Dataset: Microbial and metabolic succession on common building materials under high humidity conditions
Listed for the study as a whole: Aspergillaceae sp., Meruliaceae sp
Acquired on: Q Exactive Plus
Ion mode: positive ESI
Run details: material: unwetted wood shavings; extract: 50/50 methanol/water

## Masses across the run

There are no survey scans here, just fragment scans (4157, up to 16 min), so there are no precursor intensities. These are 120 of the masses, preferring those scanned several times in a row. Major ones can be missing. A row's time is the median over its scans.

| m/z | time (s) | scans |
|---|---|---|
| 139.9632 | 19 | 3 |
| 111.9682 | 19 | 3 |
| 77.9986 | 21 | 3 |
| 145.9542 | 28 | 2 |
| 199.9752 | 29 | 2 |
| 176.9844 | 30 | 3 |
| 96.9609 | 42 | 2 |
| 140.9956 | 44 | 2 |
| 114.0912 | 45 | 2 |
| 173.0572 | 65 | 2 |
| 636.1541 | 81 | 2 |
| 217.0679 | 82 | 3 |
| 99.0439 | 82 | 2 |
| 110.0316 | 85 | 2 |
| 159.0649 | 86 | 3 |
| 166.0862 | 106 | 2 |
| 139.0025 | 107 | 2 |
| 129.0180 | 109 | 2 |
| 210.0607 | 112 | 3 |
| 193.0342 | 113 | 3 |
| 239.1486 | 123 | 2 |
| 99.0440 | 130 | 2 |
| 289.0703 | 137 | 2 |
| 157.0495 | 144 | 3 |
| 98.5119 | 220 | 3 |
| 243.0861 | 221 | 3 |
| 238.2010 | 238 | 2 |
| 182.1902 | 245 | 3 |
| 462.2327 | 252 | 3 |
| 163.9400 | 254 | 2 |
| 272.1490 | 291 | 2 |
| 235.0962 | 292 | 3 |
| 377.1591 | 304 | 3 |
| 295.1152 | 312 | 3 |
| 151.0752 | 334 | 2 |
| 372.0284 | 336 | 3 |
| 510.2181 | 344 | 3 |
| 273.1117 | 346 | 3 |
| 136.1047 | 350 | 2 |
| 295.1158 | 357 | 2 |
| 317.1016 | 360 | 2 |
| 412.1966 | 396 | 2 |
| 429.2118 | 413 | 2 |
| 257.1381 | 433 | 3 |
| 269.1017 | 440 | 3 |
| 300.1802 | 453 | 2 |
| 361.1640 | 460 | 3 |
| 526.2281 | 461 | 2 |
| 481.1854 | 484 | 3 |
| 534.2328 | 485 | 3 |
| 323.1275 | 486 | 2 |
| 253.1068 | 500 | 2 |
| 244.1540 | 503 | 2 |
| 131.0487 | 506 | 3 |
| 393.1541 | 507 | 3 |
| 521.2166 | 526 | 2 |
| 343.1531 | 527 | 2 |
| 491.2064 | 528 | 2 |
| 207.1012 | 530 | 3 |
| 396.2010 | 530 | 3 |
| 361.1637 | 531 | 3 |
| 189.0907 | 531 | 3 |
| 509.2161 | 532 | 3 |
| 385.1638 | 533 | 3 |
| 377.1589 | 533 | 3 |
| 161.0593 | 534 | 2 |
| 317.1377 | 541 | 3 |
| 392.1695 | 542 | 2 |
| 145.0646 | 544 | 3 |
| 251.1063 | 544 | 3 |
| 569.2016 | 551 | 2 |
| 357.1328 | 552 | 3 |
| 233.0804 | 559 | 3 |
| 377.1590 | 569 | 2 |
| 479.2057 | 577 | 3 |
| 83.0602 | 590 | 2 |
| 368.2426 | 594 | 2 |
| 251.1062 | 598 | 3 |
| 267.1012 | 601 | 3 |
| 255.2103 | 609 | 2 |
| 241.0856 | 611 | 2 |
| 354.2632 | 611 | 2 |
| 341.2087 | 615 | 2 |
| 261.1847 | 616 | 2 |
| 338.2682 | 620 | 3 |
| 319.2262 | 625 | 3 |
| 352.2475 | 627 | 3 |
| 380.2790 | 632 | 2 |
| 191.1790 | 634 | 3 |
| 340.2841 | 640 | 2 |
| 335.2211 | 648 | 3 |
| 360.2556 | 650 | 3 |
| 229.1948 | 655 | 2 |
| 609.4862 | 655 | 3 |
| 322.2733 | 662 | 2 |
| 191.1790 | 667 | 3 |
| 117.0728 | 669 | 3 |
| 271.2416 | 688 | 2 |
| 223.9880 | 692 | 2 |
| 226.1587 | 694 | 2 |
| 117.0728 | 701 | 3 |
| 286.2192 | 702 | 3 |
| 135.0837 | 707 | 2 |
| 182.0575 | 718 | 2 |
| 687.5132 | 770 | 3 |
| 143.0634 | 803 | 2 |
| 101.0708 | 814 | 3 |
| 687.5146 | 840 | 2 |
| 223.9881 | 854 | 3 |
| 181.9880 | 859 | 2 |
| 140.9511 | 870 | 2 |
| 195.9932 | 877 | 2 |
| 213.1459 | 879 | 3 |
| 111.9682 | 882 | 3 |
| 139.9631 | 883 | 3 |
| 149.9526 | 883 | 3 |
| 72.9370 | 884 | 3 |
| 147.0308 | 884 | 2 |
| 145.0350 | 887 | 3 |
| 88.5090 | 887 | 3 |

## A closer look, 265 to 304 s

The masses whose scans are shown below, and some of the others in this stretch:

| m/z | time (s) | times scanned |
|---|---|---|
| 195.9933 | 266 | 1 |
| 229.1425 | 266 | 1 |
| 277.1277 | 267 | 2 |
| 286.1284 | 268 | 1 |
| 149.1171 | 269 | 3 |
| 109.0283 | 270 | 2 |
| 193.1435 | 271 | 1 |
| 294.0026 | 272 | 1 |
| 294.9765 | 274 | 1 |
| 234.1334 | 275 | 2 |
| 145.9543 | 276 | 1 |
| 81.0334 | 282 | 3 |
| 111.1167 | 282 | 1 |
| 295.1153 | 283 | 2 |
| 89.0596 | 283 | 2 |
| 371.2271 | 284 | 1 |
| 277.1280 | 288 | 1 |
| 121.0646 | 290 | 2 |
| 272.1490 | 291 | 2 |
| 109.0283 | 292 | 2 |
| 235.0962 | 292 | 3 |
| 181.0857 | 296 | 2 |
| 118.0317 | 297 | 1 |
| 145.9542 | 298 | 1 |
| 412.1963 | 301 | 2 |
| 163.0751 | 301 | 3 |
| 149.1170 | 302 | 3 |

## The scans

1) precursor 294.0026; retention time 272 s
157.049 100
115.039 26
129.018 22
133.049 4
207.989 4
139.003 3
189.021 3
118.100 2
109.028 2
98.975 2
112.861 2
Small ions: 157.049 C7H9O4+, 129.018 C5H5O4+, 115.039 C5H7O3+.

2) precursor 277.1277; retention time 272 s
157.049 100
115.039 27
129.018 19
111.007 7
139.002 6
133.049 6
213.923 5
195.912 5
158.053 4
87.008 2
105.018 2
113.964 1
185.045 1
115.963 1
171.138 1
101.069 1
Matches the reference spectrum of Triethyl citrate. Formula C12H20O7, ion [M+H]+, structure CCOC(=O)CC(O)(CC(=O)OCC)C(=O)OCC.
Peak assignments:
- 87.008 = C3H3O3+
- 105.018 = C3H5O4+
- 111.007 = C5H3O3+
- 115.039 = C5H7O3+
- 129.018 = C5H5O4+
- 133.049 = C5H9O4+
- 157.049 = C7H9O4+

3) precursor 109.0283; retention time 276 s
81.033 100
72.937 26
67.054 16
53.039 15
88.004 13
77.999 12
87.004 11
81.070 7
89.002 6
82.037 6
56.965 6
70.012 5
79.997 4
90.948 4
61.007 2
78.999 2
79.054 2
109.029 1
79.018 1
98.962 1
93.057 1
Ion formula C6H5O2+; adduct and structure open.
Peak assignments:
- 53.039 = C4H5+ loss of C2O2
- 81.033 = C5H5O+ loss of CO
- 109.029 = C6H5O2+ precursor
Chance of each structure:
- 1,4-benzoquinone, O=C1C=CC(=O)C=C1 as [M+H]+: 13%
- 1,2-Benzoquinone, O=C1C=CC=CC1=O as [M+H]+: 13%
- Pyrogallol, Oc1cccc(O)c1O as [M+H-H2O]+: 4%
- Hydroxyquinol, Oc1ccc(O)c(O)c1 as [M+H-H2O]+: 4%
- something else: 66%

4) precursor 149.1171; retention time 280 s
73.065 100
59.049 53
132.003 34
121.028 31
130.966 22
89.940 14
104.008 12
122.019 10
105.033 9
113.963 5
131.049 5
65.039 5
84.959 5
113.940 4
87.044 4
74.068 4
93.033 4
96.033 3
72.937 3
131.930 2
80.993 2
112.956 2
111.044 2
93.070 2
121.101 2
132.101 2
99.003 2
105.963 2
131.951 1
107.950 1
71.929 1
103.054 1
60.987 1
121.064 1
Likely formula C7H16O3 ([M+H]+, ion C7H17O3+). Class: Organooxygen compounds.
Peak assignments:
- 59.049 = C3H7O+ loss of C4H10O2
- 65.039 = C5H5+
- 73.065 = C4H9O+ loss of C3H8O2
- 87.044 = C4H7O2+

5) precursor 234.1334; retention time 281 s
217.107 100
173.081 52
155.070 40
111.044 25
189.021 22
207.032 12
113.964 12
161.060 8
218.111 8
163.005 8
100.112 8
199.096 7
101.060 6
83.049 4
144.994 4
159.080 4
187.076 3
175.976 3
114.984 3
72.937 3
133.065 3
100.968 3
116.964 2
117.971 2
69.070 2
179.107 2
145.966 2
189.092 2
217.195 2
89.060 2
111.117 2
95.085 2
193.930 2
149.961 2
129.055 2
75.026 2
Ion formula C10H20NO5+; adduct and structure open.
Peak assignments:
- 101.060 = C5H9O2+
- 111.044 = C6H7O2+
- 155.070 = C8H11O3+
- 173.081 = C8H13O4+ loss of C2H7NO
- 199.096 = C10H15O4+ loss of H2O + NH3
- 217.107 = C10H17O5+ loss of NH3

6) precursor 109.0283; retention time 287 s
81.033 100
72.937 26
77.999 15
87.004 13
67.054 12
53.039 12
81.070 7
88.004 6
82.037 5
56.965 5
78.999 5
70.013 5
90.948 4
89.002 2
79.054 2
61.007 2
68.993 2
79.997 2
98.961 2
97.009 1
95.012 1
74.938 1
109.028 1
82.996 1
Ion formula C6H5O2+; adduct and structure open. May be an in-source fragment.
Peak assignments:
- 53.039 = C4H5+ loss of C2O2
- 81.033 = C5H5O+ loss of CO
- 109.028 = C6H5O2+ precursor

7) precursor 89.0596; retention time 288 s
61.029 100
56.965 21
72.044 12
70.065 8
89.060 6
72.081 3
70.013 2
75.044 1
Ion formula C4H9O2+; adduct and structure open. May be an in-source fragment.
Peak assignments:
- 61.029 = C2H5O2+ loss of C2H4
- 89.060 = C4H9O2+ precursor

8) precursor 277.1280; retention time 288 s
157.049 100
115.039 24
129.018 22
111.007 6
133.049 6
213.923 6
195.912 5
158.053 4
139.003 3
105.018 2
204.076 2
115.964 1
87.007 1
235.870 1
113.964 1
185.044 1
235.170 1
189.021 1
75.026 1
Putatively Triethyl citrate (C12H20O7, [M+H]+): CCOC(=O)CC(O)(CC(=O)OCC)C(=O)OCC.
Peak assignments:
- 87.007 = C3H3O3+
- 105.018 = C3H5O4+
- 111.007 = C5H3O3+
- 115.039 = C5H7O3+
- 129.018 = C5H5O4+
- 133.049 = C5H9O4+
- 157.049 = C7H9O4+

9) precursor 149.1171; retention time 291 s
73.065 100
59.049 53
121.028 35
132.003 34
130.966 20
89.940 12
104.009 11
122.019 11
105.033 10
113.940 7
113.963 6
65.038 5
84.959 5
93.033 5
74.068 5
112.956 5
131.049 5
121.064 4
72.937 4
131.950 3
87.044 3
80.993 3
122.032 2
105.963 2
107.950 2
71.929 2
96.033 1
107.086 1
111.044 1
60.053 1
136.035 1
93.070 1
Likely formula C7H16O3 ([M+H]+, ion C7H17O3+).
Peak assignments:
- 59.049 = C3H7O+ loss of C4H10O2
- 65.038 = C5H5+
- 73.065 = C4H9O+ loss of C3H8O2

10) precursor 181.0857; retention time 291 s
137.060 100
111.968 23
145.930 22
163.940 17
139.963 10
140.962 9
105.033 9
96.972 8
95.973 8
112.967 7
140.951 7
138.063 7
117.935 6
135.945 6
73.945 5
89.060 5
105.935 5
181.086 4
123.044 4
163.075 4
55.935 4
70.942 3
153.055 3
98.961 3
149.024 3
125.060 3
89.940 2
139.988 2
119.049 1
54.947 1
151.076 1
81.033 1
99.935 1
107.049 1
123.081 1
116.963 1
Ion formula C10H13O3+; adduct and structure open.
Peak assignments:
- 89.060 = C4H9O2+ loss of C6H4O
- 105.033 = C7H5O+ loss of C3H8O2
- 123.044 = C7H7O2+ loss of C3H6O
- 137.060 = C8H9O2+ loss of C2H4O
- 163.075 = C10H11O2+ loss of H2O
- 181.086 = C10H13O3+ precursor
Chance of each structure for C10H12O3 [M+H]+:
- Coniferyl alcohol, COc1cc(C=CCO)ccc1O: 11%
- something else: 89%

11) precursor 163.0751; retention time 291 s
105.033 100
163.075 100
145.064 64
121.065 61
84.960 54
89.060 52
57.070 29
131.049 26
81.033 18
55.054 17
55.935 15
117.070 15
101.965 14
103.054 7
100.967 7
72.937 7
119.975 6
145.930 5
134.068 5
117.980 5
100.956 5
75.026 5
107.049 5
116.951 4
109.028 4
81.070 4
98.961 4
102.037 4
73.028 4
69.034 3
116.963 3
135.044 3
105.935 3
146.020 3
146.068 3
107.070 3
Ion formula C10H11O2+; adduct and structure open.
Peak assignments:
- 55.054 = C4H7+
- 81.033 = C5H5O+ loss of C5H6O
- 103.054 = C8H7+ loss of C2H4O2
- 105.033 = C7H5O+ loss of C3H6O
- 107.049 = C7H7O+ loss of C3H4O
- 117.070 = C9H9+ loss of CH2O2
- 121.065 = C8H9O+ loss of C2H2O
- 131.049 = C9H7O+ loss of CH4O
- 145.064 = C10H9O+ loss of H2O
- 163.075 = C10H11O2+ precursor

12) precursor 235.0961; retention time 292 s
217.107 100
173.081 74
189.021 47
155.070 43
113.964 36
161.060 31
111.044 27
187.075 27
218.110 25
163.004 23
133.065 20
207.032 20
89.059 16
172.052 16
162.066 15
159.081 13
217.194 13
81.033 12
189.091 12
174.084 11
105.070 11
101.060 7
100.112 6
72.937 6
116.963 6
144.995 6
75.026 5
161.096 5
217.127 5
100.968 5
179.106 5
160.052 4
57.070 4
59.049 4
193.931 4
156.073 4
Likely formula C13H14O4 ([M+H]+, ion C13H15O4+).

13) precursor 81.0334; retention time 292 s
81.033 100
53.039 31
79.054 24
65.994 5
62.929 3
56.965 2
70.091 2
Ion formula C5H5O+; adduct and structure open. May be an in-source fragment.
Peak assignments:
- 53.039 = C4H5+ loss of CO
- 81.033 = C5H5O+ precursor

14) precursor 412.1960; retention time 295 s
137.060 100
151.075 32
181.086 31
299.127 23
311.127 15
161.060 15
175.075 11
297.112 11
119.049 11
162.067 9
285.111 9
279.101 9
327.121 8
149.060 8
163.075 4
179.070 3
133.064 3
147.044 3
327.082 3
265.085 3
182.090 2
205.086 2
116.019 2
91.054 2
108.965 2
Likely formula C20H26O8 ([M+NH4]+, ion C20H30NO8+).
Peak assignments:
- 119.049 = C8H7O+
- 137.060 = C8H9O2+
- 149.060 = C9H9O2+
- 151.075 = C9H11O2+
- 161.060 = C10H9O2+
- 175.075 = C11H11O2+
- 181.086 = C10H13O3+
- 279.101 = C18H15O3+
- 285.111 = C17H17O4+
- 297.112 = C18H17O4+
- 299.127 = C18H19O4+
- 311.127 = C19H19O4+
- 327.121 = C19H19O5+

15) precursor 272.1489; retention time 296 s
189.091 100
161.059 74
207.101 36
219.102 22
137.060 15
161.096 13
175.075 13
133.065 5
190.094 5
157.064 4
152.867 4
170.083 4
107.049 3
Ion formula C13H22NO5+; adduct and structure open.
Peak assignments:
- 133.065 = C9H9O+
- 137.060 = C8H9O2+
- 157.064 = C11H9O+
- 161.059 = C10H9O2+
- 161.096 = C11H13O+
- 175.075 = C11H11O2+
- 189.091 = C12H13O2+
- 207.101 = C12H15O3+
- 219.102 = C13H15O3+ loss of 2 H2O + NH3

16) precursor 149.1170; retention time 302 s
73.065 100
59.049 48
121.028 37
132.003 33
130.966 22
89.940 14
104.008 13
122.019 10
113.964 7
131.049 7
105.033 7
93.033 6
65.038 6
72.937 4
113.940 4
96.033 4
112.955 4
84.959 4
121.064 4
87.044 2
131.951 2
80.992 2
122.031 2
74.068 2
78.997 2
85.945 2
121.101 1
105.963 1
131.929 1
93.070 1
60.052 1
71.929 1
Likely formula C7H16O3 ([M+H]+, ion C7H17O3+).
Peak assignments:
- 59.049 = C3H7O+ loss of C4H10O2
- 65.038 = C5H5+
- 73.065 = C4H9O+ loss of C3H8O2

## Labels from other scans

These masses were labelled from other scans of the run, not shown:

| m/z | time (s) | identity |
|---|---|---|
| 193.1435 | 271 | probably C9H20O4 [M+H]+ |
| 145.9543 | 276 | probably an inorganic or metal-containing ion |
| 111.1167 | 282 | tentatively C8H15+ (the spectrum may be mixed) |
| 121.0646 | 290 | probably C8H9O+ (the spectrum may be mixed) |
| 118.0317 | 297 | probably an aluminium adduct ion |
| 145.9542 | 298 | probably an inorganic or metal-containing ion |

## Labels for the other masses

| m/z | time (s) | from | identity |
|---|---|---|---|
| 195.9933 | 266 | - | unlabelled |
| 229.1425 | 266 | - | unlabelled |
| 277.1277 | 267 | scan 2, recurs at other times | putatively Triethyl citrate, C12H20O7 [M+H]+, usually a lab contaminant (perhaps background, or a peak's tail) |
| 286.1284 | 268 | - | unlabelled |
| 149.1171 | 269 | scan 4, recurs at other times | probably C7H16O3 [M+H]+ (perhaps background, or a peak's tail) |
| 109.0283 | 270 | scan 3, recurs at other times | C6H5O2+ (perhaps background, or a peak's tail) |
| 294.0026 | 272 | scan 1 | unlabelled |
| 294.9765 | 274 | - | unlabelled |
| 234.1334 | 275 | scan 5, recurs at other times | C10H20NO5+ (perhaps background, or a peak's tail) |
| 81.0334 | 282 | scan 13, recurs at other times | C5H5O+ (perhaps background, or a peak's tail) |
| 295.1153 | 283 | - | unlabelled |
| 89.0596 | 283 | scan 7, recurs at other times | C4H9O2+ (perhaps background, or a peak's tail) |
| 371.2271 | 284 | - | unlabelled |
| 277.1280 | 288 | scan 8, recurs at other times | putatively Triethyl citrate, C12H20O7 [M+H]+, usually a lab contaminant (perhaps background, or a peak's tail) |
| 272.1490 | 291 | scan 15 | C13H22NO5+ |
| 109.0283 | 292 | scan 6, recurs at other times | C6H5O2+ (perhaps background, or a peak's tail) |
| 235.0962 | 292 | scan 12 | probably C13H14O4 [M+H]+ |
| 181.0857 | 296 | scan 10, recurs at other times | C10H13O3+ (perhaps background, or a peak's tail) |
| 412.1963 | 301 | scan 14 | probably C20H26O8 [M+NH4]+ |
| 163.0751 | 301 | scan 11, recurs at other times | C10H11O2+ (perhaps background, or a peak's tail) |
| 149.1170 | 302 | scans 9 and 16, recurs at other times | probably C7H16O3 [M+H]+ (perhaps background, or a peak's tail) |